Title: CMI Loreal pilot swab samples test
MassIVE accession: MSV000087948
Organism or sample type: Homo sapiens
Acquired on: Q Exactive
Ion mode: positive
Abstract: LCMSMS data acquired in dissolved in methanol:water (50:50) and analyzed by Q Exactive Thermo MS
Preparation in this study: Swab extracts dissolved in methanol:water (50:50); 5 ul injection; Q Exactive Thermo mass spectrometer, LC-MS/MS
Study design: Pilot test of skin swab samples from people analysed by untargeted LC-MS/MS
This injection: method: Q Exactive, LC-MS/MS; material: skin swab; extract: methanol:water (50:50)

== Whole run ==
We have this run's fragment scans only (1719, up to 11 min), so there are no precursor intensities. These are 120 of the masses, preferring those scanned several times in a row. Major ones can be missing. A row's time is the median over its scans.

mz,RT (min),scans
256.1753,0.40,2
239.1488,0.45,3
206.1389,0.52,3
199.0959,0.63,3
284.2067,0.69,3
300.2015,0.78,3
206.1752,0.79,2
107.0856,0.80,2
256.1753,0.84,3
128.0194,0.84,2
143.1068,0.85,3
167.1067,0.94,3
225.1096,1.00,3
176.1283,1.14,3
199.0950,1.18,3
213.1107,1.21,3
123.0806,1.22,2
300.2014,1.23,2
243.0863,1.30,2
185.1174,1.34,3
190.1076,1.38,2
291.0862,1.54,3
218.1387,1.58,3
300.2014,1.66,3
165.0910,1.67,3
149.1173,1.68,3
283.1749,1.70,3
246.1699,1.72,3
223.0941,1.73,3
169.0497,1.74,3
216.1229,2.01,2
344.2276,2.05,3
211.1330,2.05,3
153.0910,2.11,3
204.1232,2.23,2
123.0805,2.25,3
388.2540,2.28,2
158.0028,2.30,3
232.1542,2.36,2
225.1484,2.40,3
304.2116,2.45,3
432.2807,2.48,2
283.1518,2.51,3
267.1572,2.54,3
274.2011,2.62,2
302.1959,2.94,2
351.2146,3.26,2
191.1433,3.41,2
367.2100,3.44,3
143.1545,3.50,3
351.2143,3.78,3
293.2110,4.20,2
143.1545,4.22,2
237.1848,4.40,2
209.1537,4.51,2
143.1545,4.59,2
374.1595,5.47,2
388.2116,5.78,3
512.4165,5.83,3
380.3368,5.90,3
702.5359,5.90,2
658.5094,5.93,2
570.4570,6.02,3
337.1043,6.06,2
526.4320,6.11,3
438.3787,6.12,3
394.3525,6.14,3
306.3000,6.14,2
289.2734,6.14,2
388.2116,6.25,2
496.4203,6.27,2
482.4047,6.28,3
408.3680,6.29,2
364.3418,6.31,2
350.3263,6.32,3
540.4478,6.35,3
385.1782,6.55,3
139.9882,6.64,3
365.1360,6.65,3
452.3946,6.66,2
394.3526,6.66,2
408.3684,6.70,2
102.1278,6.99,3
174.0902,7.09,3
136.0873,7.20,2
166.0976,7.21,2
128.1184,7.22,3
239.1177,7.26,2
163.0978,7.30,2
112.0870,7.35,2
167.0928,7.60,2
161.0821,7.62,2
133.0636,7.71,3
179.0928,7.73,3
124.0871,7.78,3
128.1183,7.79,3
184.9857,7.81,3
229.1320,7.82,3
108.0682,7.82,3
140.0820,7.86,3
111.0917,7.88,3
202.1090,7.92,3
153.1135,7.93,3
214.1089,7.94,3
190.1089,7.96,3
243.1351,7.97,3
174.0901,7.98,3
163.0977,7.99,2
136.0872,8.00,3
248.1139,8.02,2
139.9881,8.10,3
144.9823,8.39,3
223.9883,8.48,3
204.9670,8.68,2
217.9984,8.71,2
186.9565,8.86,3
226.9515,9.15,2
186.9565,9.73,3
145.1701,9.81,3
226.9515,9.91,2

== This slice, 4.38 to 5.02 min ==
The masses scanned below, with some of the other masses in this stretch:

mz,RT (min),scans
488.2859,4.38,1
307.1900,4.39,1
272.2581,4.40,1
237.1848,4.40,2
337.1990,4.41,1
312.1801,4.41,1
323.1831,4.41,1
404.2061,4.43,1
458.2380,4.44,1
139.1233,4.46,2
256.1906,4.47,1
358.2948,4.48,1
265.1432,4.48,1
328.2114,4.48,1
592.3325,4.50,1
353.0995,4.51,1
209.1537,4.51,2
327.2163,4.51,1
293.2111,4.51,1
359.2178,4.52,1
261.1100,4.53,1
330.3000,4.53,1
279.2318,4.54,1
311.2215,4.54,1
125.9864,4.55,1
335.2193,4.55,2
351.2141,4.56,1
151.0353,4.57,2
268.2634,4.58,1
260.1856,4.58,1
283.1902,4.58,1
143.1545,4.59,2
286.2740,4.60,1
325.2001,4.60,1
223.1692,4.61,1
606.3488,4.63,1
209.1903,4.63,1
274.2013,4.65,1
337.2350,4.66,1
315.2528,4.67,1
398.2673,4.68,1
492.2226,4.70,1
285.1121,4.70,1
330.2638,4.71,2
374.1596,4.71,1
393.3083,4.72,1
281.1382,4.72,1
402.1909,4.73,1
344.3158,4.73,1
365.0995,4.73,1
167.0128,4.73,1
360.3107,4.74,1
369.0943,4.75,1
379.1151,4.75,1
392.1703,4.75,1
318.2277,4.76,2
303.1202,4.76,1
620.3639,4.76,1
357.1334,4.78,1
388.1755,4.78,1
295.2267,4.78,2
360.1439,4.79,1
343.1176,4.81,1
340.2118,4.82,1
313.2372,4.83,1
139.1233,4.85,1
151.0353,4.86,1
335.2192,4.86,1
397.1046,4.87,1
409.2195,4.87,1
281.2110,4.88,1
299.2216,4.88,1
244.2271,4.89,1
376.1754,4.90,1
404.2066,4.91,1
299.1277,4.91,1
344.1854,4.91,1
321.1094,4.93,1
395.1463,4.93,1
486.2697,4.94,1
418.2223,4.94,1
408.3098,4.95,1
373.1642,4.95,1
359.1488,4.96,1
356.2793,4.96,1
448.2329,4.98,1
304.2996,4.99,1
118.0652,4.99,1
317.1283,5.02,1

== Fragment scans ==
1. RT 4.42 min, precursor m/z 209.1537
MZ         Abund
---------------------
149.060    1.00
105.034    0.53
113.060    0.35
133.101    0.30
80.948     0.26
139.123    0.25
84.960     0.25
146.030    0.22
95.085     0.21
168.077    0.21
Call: Ion formula probably C13H21O2+.
Annotated peaks: 133.101 C10H13+ (C3H8O2 lost) | 113.060 C6H9O2+ (C7H12 lost) | 105.034 C7H5O+ | 95.085 C7H11+

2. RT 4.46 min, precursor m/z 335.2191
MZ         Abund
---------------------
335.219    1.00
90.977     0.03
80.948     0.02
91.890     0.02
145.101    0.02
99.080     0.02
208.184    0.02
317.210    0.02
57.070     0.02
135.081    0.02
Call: Ion formula C18H32NaO4+; adduct and structure open. This ion alone may not settle the call.

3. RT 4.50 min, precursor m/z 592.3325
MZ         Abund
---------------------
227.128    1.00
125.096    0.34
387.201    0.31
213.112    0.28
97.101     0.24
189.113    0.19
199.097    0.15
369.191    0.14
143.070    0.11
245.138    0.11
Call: Ion formula probably C28H50NO12+.
Annotated peaks: 387.201 C19H31O8+ | 369.191 C19H29O7+ | 245.138 C12H21O5+ | 227.128 C12H19O4+ | 213.112 C11H17O4+ | 199.097 C10H15O4+ | 189.113 C9H17O4+ | 143.070 C7H11O3+ | 125.096 C8H13O+ | 97.101 C7H13+

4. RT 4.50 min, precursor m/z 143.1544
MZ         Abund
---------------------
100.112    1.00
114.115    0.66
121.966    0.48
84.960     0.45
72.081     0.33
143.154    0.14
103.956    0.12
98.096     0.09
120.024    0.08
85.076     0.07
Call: Ion C8H19N2+, likely [M+H]+ of C8H18N2; structure open.
Annotated peaks: 143.154 C8H19N2+ (precursor) | 100.112 C6H14N+ (C2H5N lost) | 98.096 C6H12N+ (C2H7N lost) | 85.076 C4H9N2+ (C4H10 lost) | 72.081 C4H10N+ (C4H9N lost)

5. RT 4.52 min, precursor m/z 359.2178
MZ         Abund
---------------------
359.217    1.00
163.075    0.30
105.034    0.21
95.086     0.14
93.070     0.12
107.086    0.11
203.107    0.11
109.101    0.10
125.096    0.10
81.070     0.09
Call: Ion formula probably C17H31N2O6+. The call may need more than this one scan.
Annotated peaks: 359.217 C17H31N2O6+ (precursor) | 163.075 C10H11O2+ | 125.096 C8H13O+ | 109.101 C8H13+ | 107.086 C8H11+ | 105.034 C7H5O+ | 95.086 C7H11+ | 93.070 C7H9+ | 81.070 C6H9+

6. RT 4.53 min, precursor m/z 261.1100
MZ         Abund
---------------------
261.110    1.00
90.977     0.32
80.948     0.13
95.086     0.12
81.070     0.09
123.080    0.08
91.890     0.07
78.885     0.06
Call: Ion formula probably C13H18NaO4+. This ion alone may not settle the call.

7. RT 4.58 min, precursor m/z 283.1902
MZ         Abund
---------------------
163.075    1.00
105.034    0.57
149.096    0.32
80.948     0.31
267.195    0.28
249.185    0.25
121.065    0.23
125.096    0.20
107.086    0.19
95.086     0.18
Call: Ion C16H27O4+, likely [M+H]+ of C16H26O4; structure open.
Annotated peaks: 149.096 C10H13O+ | 125.096 C8H13O+ | 121.065 C8H9O+ | 107.086 C8H11+ | 105.034 C7H5O+ | 95.086 C7H11+

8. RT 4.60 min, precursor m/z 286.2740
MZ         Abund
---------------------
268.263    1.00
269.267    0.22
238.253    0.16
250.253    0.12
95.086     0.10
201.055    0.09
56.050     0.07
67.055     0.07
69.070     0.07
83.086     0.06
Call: Ion C17H36NO2+, likely [M+H]+ of C17H35NO2; structure open.
Annotated peaks: 268.263 C17H34NO+ (H2O lost) | 250.253 C17H32N+ (2 H2O lost) | 238.253 C16H32N+ (CH4O2 lost) | 95.086 C7H11+ | 83.086 C6H11+ | 69.070 C5H9+ | 67.055 C5H7+ | 56.050 C3H6N+

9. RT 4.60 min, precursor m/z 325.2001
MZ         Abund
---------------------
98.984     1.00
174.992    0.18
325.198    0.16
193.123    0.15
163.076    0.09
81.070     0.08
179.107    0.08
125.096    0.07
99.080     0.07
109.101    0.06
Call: Ion formula probably C18H29O5+. The call may need more than this one scan. Some main peaks are unassigned, so the spectrum may be mixed.

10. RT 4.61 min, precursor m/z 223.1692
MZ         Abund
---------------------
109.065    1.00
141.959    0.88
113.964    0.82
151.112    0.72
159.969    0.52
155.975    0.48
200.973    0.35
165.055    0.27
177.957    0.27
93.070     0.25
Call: Ion formula probably C14H23O2+. A better scan would help confirm this. Some main peaks are unassigned, so the spectrum may be mixed.

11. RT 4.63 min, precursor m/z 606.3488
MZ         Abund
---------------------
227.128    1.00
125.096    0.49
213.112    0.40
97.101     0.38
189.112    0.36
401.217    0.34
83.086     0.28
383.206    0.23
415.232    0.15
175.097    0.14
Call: Ion formula probably C29H52NO12+.
Annotated peaks: 415.232 C21H35O8+ | 401.217 C20H33O8+ | 383.206 C20H31O7+ | 227.128 C12H19O4+ | 213.112 C11H17O4+ | 189.112 C9H17O4+ | 175.097 C8H15O4+ | 125.096 C8H13O+ | 97.101 C7H13+ | 83.086 C6H11+

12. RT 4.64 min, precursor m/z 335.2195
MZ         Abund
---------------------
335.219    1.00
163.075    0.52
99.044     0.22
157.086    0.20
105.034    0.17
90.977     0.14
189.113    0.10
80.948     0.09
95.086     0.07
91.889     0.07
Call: Ion formula probably C18H32NaO4+. This ion alone may not settle the call.
Annotated peaks: 335.219 C18H32NaO4+ (precursor) | 189.113 C9H17O4+ | 163.075 C10H11O2+ | 157.086 C8H13O3+ | 105.034 C7H5O+ | 99.044 C5H7O2+ | 95.086 C7H11+

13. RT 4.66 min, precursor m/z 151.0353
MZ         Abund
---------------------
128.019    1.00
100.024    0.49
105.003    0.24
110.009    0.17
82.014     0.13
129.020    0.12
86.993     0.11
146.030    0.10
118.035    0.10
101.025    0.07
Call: Probably not a sample metabolite as such: magnesium adduct ion, MgC5H7N2O2+.

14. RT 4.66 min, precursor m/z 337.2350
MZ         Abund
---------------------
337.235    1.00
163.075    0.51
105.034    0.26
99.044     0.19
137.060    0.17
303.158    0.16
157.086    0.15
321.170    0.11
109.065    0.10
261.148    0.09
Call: Ion formula C18H34NaO4+; adduct and structure open. This ion alone may not settle the call.

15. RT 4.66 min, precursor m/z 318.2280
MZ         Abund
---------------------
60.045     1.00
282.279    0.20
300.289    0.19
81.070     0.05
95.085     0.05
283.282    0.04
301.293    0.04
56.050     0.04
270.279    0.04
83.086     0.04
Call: Ion formula probably C16H32NO5+. A better scan would help confirm this.
Annotated peaks: 95.085 C7H11+ | 81.070 C6H9+

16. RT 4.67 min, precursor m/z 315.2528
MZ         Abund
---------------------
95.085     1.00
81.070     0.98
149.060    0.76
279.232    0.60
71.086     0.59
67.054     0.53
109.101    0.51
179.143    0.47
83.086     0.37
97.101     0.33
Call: Ion C18H35O4+, likely [M+H]+ of C18H34O4; structure open. A better scan would help confirm this.
Annotated peaks: 279.232 C18H31O2+ (2 H2O lost) | 109.101 C8H13+ | 97.101 C7H13+ | 95.085 C7H11+ | 83.086 C6H11+ | 81.070 C6H9+ | 71.086 C5H11+ | 67.054 C5H7+

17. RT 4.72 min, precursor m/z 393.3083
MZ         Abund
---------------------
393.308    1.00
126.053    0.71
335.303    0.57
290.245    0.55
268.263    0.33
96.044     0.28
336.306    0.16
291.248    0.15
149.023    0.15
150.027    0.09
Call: [M+Na]+ of C21H42N2O3; a weak lead is Myristamidopropyl betaine, CCCCCCCCCCCCCC(=O)NCCC[N+](C)(C)CC(=O)[O-] or something close to it.
Annotated peaks: 393.308 C21H42N2NaO3+ (precursor) | 335.303 C19H40N2NaO+ (C2H2O2 lost) | 290.245 C17H33NNaO+ | 268.263 C17H34NO+ | 126.053 C4H9NNaO2+ | 96.044 C5H6NO+

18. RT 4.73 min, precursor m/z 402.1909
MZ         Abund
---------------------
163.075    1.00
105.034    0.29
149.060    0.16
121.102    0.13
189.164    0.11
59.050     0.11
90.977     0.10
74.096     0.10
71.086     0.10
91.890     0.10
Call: Ion formula probably C22H28NO6+.
Annotated peaks: 189.164 C14H21+ | 163.075 C10H11O2+ | 149.060 C9H9O2+ | 121.102 C9H13+ | 105.034 C7H5O+ | 74.096 C4H12N+ | 71.086 C5H11+ | 59.050 C3H7O+

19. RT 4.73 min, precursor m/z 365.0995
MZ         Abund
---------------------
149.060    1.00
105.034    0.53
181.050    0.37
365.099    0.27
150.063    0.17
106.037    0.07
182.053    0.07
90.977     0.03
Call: Ion formula probably C19H18NaO6+.
Possible structures for C19H18O6 [M+Na]+ (probability): 2-[2-(2-oxo-2-phenylacetyl)oxyethoxy]ethyl benzoate, O=C(OCCOCCOC(=O)c1ccccc1)C(=O)c1ccccc1: 0.17 | other: 0.83
Annotated peaks: 365.099 C19H18NaO6+ (precursor) | 181.050 C9H9O4+ | 149.060 C9H9O2+ | 105.034 C7H5O+

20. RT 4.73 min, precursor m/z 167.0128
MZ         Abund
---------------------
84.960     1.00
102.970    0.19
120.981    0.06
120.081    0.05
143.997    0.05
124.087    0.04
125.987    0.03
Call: Reads as inorganic or metal-containing ion.

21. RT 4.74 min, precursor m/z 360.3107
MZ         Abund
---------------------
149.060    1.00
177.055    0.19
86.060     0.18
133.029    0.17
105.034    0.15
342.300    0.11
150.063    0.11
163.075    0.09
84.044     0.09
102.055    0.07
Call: Ion formula probably C20H42NO4+.

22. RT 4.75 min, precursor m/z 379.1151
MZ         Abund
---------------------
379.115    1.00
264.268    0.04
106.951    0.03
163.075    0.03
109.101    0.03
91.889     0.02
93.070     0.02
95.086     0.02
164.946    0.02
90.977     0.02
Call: Ion formula probably C20H20NaO6+.

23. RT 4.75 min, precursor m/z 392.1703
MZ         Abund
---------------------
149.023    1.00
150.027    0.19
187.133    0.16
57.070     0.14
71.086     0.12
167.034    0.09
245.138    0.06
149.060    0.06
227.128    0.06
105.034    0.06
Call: Ion C20H26NO7+, likely [M+NH4]+ of C20H22O7; structure open.
Annotated peaks: 245.138 C12H21O5+ | 227.128 C12H19O4+ | 187.133 C10H19O3+ | 167.034 C8H7O4+ | 149.060 C9H9O2+ | 149.023 C8H5O3+ | 105.034 C7H5O+ | 71.086 C5H11+ | 57.070 C4H9+

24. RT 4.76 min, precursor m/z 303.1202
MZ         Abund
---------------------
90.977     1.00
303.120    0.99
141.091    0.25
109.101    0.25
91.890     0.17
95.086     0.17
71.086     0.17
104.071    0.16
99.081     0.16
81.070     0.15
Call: Ion formula probably C15H20NaO5+.

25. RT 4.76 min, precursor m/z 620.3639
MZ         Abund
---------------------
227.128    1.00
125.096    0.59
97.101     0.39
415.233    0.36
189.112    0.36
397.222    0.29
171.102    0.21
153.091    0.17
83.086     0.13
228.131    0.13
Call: Ion formula probably C30H54NO12+.
Annotated peaks: 415.233 C21H35O8+ | 397.222 C21H33O7+ | 227.128 C12H19O4+ | 189.112 C9H17O4+ | 171.102 C9H15O3+ | 153.091 C9H13O2+ | 125.096 C8H13O+ | 97.101 C7H13+ | 83.086 C6H11+

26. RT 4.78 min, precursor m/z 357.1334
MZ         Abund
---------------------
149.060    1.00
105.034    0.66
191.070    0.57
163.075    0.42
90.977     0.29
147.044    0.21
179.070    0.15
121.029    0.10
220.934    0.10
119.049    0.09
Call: Ion C20H21O6+, likely [M+H]+ of C20H20O6; structure open.
Annotated peaks: 191.070 C11H11O3+ | 179.070 C10H11O3+ | 163.075 C10H11O2+ | 149.060 C9H9O2+ | 147.044 C9H7O2+ | 121.029 C7H5O2+ | 119.049 C8H7O+ | 105.034 C7H5O+

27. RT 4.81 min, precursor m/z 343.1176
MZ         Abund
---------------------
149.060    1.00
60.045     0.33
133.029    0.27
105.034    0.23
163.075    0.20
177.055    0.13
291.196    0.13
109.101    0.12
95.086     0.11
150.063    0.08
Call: Ion C19H19O6+, likely [M+H]+ of C19H18O6; structure open.
Possible structures for C19H18O6 [M+H]+ (probability): 2-[2-(2-oxo-2-phenylacetyl)oxyethoxy]ethyl benzoate, O=C(OCCOCCOC(=O)c1ccccc1)C(=O)c1ccccc1: 0.25 | [3-(2-benzoyloxyethoxy)-3-oxopropyl] benzoate, O=C(CCOC(=O)c1ccccc1)OCCOC(=O)c1ccccc1: 0.04 | other: 0.71
Annotated peaks: 177.055 C10H9O3+ | 163.075 C10H11O2+ | 149.060 C9H9O2+ | 133.029 C8H5O2+ | 109.101 C8H13+ | 105.034 C7H5O+ | 95.086 C7H11+

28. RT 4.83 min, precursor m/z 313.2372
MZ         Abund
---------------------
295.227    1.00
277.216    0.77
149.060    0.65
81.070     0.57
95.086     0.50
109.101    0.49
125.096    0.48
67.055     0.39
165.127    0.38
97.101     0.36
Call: Probably FA 18:2;O2, C18H32O4, as [M+H]+.
Annotated peaks: 295.227 C18H31O3+ (H2O lost) | 277.216 C18H29O2+ (2 H2O lost) | 165.127 C11H17O+ | 149.060 C9H9O2+ | 125.096 C8H13O+ | 109.101 C8H13+ | 97.101 C7H13+ | 95.086 C7H11+ | 81.070 C6H9+ | 67.055 C5H7+

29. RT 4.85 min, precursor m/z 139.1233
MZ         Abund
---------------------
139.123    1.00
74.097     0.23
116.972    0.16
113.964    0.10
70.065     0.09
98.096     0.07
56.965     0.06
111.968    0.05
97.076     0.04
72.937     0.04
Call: Ion formula probably C8H15N2+. The call may need more than this one scan.
Annotated peaks: 139.123 C8H15N2+ (precursor) | 98.096 C6H12N+ (C2H3N lost) | 97.076 C5H9N2+ (C3H6 lost) | 74.097 C4H12N+ (C4H3N lost) | 70.065 C4H8N+ (C4H7N lost)

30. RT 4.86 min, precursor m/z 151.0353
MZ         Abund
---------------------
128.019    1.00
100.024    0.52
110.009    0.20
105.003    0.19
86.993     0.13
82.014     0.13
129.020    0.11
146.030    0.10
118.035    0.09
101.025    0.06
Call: Probably not a sample metabolite as such: magnesium adduct ion, MgC5H7N2O2+.

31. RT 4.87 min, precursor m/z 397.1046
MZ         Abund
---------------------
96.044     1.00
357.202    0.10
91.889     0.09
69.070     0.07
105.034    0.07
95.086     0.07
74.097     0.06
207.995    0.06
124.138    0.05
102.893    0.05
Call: Ion formula C20H22KO6+; adduct and structure open. This ion alone may not settle the call.

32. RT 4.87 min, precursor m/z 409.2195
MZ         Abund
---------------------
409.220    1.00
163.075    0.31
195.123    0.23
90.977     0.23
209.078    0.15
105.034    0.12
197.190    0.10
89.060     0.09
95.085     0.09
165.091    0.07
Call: Small ions: 165.091 C10H13O2+, 95.085 C7H11+, 89.060 C4H9O2+. Possible markers: 89.060 (polyethylene glycol unit).

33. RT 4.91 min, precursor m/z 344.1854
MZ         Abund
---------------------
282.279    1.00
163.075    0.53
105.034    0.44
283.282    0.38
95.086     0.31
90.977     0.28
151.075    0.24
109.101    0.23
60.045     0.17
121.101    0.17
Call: Ion formula probably C20H26NO4+.
Annotated peaks: 163.075 C10H11O2+ | 151.075 C9H11O2+ | 121.101 C9H13+ | 109.101 C8H13+ | 105.034 C7H5O+ | 95.086 C7H11+ | 60.045 C2H6NO+

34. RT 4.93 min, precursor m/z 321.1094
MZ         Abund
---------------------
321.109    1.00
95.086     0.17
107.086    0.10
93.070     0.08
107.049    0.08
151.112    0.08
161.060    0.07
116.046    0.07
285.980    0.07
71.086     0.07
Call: Ion formula C18H18NaO4+; adduct and structure open. This ion alone may not settle the call.

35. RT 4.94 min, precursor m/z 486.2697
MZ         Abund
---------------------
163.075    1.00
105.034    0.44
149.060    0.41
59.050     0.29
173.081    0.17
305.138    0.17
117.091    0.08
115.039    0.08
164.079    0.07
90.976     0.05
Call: Ion C24H40NO9+, likely [M+NH4]+ of C24H36O9; structure open.
Annotated peaks: 173.081 C8H13O4+ | 163.075 C10H11O2+ | 149.060 C9H9O2+ | 117.091 C6H13O2+ | 115.039 C5H7O3+ | 105.034 C7H5O+ | 59.050 C3H7O+

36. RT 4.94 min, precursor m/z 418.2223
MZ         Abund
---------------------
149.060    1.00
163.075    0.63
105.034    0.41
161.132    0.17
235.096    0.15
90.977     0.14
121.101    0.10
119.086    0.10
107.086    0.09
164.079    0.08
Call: Ion C23H32NO6+, likely [M+NH4]+ of C23H28O6; structure open.
Possible structures for C23H28O6 [M+NH4]+ (probability): 3-[3-(3-benzoyloxypropoxy)propoxy]propyl benzoate, O=C(OCCCOCCCOCCCOC(=O)c1ccccc1)c1ccccc1: 0.15 | 2-[2-(2-benzoyloxypropoxy)propoxy]propyl benzoate, CC(COC(=O)c1ccccc1)OCC(C)OCC(C)OC(=O)c1ccccc1: 0.09 | other: 0.76
Annotated peaks: 235.096 C13H15O4+ | 163.075 C10H11O2+ | 161.132 C12H17+ | 149.060 C9H9O2+ | 121.101 C9H13+ | 119.086 C9H11+ | 107.086 C8H11+ | 105.034 C7H5O+

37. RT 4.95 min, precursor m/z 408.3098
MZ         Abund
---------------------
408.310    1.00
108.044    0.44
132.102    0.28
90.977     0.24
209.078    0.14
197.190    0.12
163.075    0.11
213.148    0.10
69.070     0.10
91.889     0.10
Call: Ion formula probably C24H42NO4+. A better scan would help confirm this.
Annotated peaks: 408.310 C24H42NO4+ (precursor) | 213.148 C12H21O3+ | 197.190 C13H25O+ | 163.075 C10H11O2+ | 132.102 C6H14NO2+ | 108.044 C6H6NO+ | 69.070 C5H9+

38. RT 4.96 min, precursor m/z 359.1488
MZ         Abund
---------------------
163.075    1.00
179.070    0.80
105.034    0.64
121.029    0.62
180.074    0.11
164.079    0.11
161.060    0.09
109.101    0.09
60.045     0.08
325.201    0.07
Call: Ion C20H23O6+, likely [M+H]+ of C20H22O6; structure open. Likely class: Benzene and substituted derivatives.
Annotated peaks: 179.070 C10H11O3+ | 163.075 C10H11O2+ | 161.060 C10H9O2+ | 121.029 C7H5O2+ | 109.101 C8H13+ | 105.034 C7H5O+

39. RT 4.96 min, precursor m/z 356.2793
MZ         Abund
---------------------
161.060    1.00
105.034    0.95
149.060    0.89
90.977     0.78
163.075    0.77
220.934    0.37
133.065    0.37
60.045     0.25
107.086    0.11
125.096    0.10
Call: Ion formula C20H38NO4+; adduct and structure open.
Annotated peaks: 163.075 C10H11O2+ | 161.060 C10H9O2+ | 149.060 C9H9O2+ | 133.065 C9H9O+ | 125.096 C8H13O+ | 107.086 C8H11+ | 105.034 C7H5O+

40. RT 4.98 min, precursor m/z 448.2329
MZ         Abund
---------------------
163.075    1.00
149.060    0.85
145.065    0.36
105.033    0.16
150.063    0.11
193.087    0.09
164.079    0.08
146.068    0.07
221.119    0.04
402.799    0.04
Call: Ion C24H34NO7+, likely [M+NH4]+ of C24H30O7; structure open.
Annotated peaks: 193.087 C11H13O3+ | 163.075 C10H11O2+ | 149.060 C9H9O2+ | 145.065 C10H9O+ | 105.033 C7H5O+

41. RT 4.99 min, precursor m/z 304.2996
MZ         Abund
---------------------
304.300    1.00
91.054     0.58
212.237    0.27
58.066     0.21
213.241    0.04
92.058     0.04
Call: Ion formula C21H38N+; adduct and structure open.
Annotated peaks: 304.300 C21H38N+ (precursor) | 212.237 C14H30N+ (C7H8 lost) | 91.054 C7H7+ | 58.066 C3H8N+

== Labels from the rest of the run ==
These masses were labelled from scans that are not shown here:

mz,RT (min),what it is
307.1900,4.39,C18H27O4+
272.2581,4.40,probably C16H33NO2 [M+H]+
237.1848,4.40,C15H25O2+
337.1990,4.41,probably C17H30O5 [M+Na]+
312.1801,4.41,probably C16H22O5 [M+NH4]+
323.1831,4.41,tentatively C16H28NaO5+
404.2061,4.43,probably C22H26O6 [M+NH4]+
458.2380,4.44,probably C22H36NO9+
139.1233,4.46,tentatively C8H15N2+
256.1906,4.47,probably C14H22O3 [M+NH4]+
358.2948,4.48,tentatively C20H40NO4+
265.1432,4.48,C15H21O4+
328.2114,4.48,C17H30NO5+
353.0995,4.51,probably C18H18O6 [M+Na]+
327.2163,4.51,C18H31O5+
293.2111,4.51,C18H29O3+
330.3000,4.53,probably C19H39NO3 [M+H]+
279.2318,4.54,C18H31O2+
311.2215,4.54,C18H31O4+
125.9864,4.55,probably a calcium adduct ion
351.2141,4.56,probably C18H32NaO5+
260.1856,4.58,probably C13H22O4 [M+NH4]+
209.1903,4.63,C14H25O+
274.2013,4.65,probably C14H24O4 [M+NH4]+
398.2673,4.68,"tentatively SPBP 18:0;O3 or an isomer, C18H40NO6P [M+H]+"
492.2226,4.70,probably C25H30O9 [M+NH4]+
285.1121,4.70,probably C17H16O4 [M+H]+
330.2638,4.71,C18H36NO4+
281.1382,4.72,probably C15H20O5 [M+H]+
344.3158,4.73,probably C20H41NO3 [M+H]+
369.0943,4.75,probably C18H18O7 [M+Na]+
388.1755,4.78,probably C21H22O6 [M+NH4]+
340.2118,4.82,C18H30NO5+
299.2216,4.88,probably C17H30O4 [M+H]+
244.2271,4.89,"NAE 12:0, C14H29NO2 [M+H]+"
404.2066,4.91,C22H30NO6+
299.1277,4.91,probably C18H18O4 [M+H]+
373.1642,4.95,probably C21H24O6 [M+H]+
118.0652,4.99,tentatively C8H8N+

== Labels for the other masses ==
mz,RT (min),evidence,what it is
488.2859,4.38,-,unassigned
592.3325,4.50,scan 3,tentatively C28H50NO12+
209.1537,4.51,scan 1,tentatively C13H21O2+
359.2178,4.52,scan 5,tentatively C17H31N2O6+
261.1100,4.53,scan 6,tentatively C13H18NaO4+
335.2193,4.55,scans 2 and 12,probably C18H32NaO4+
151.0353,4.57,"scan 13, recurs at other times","probably a magnesium adduct ion (perhaps background, or a peak's tail)"
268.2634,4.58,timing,probably [M+H-H2O]+ of the molecule that gives 286.2740 (C17H35NO2)
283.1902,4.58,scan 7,probably C16H26O4 [M+H]+
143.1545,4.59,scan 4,probably C8H18N2 [M+H]+
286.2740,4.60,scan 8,probably C17H35NO2 [M+H]+
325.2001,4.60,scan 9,tentatively C18H29O5+ (the spectrum may be mixed)
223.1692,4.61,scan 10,tentatively C14H23O2+ (the spectrum may be mixed)
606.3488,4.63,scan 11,tentatively C29H52NO12+
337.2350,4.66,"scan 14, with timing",probably [M+Na]+ of the molecule that gives 315.2528 (C18H34O4)
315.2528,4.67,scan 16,probably C18H34O4 [M+H]+
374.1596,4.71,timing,probably [M+NH4]+ of the molecule that gives 357.1334 (C20H20O6)
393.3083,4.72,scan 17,"tentatively Myristamidopropyl betaine or an isomer, C21H42N2O3 [M+Na]+, usually a lab contaminant"
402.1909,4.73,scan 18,tentatively C22H28NO6+
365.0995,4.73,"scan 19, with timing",probably [M+Na]+ of the molecule that gives 343.1176 (C19H18O6)
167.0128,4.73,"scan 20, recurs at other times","probably an inorganic or metal-containing ion (perhaps background, or a peak's tail)"
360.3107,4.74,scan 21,tentatively C20H42NO4+
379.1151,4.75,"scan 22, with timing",probably [M+Na]+ of the molecule that gives 357.1334 (C20H20O6)
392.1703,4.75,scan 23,probably C20H22O7 [M+NH4]+
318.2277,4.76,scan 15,tentatively C16H32NO5+
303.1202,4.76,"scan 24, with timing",probably [M+Na]+ of the molecule that gives 281.1382 (C15H20O5)
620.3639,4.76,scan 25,tentatively C30H54NO12+
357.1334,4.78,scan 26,probably C20H20O6 [M+H]+
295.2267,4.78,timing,probably [M+H-H2O]+ of the molecule that gives 313.2372 (likely FA 18:2;O2)
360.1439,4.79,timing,probably [M+NH4]+ of the molecule that gives 343.1176 (C19H18O6)
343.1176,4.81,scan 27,probably C19H18O6 [M+H]+
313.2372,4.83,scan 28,"likely FA 18:2;O2, C18H32O4 [M+H]+"
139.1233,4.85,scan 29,tentatively C8H15N2+
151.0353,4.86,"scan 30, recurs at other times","probably a magnesium adduct ion (perhaps background, or a peak's tail)"
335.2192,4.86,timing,probably [M+Na]+ of the molecule that gives 313.2372 (likely FA 18:2;O2)
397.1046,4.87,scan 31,probably C20H22KO6+
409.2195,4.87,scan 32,unassigned
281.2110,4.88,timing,probably [M+H-H2O]+ of the molecule that gives 299.2216 (C17H30O4)
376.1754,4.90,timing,probably [M+NH4]+ of the molecule that gives 359.1488 (C20H22O6)
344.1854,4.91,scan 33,tentatively C20H26NO4+
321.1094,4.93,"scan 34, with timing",probably [M+Na]+ of the molecule that gives 299.1277 (C18H18O4)
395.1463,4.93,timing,probably [M+Na]+ of the molecule that gives 373.1642 (C21H24O6)
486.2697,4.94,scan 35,probably C24H36O9 [M+NH4]+
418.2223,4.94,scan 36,probably C23H28O6 [M+NH4]+
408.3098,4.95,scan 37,tentatively C24H42NO4+
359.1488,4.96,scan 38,probably C20H22O6 [M+H]+
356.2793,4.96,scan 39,C20H38NO4+
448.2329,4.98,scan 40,probably C24H30O7 [M+NH4]+
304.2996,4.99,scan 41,C21H38N+
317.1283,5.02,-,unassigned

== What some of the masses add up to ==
- At 4.60 min, 2 masses probably come from one molecule, C17H35NO2: 286.2740 [M+H]+ and 268.2634 [M+H-H2O]+.
- At 4.67 min, 2 masses probably come from one molecule, C18H34O4: 315.2528 [M+H]+ and 337.2350 [M+Na]+.
- At 4.72 min, 2 masses probably come from one molecule, C15H20O5: 281.1382 [M+H]+ and 303.1202 [M+Na]+.
- At 4.78 min, 3 masses probably come from one molecule, C20H20O6: 357.1334 [M+H]+, 379.1151 [M+Na]+ and 374.1596 [M+NH4]+.
- At 4.81 min, 3 masses probably come from one molecule, C19H18O6: 343.1176 [M+H]+, 365.0995 [M+Na]+ and 360.1439 [M+NH4]+.
- At 4.83 min, 3 masses probably come from one molecule, likely FA 18:2;O2 (C18H32O4): 313.2372 [M+H]+, 335.2192 [M+Na]+ and 295.2267 [M+H-H2O]+.
- At 4.88 min, 2 masses probably come from one molecule, C17H30O4: 299.2216 [M+H]+ and 281.2110 [M+H-H2O]+.
- At 4.91 min, 2 masses probably come from one molecule, C18H18O4: 299.1277 [M+H]+ and 321.1094 [M+Na]+.
- At 4.95 min, 2 masses probably come from one molecule, C21H24O6: 373.1642 [M+H]+ and 395.1463 [M+Na]+.
- At 4.96 min, 2 masses probably come from one molecule, C20H22O6: 359.1488 [M+H]+ and 376.1754 [M+NH4]+.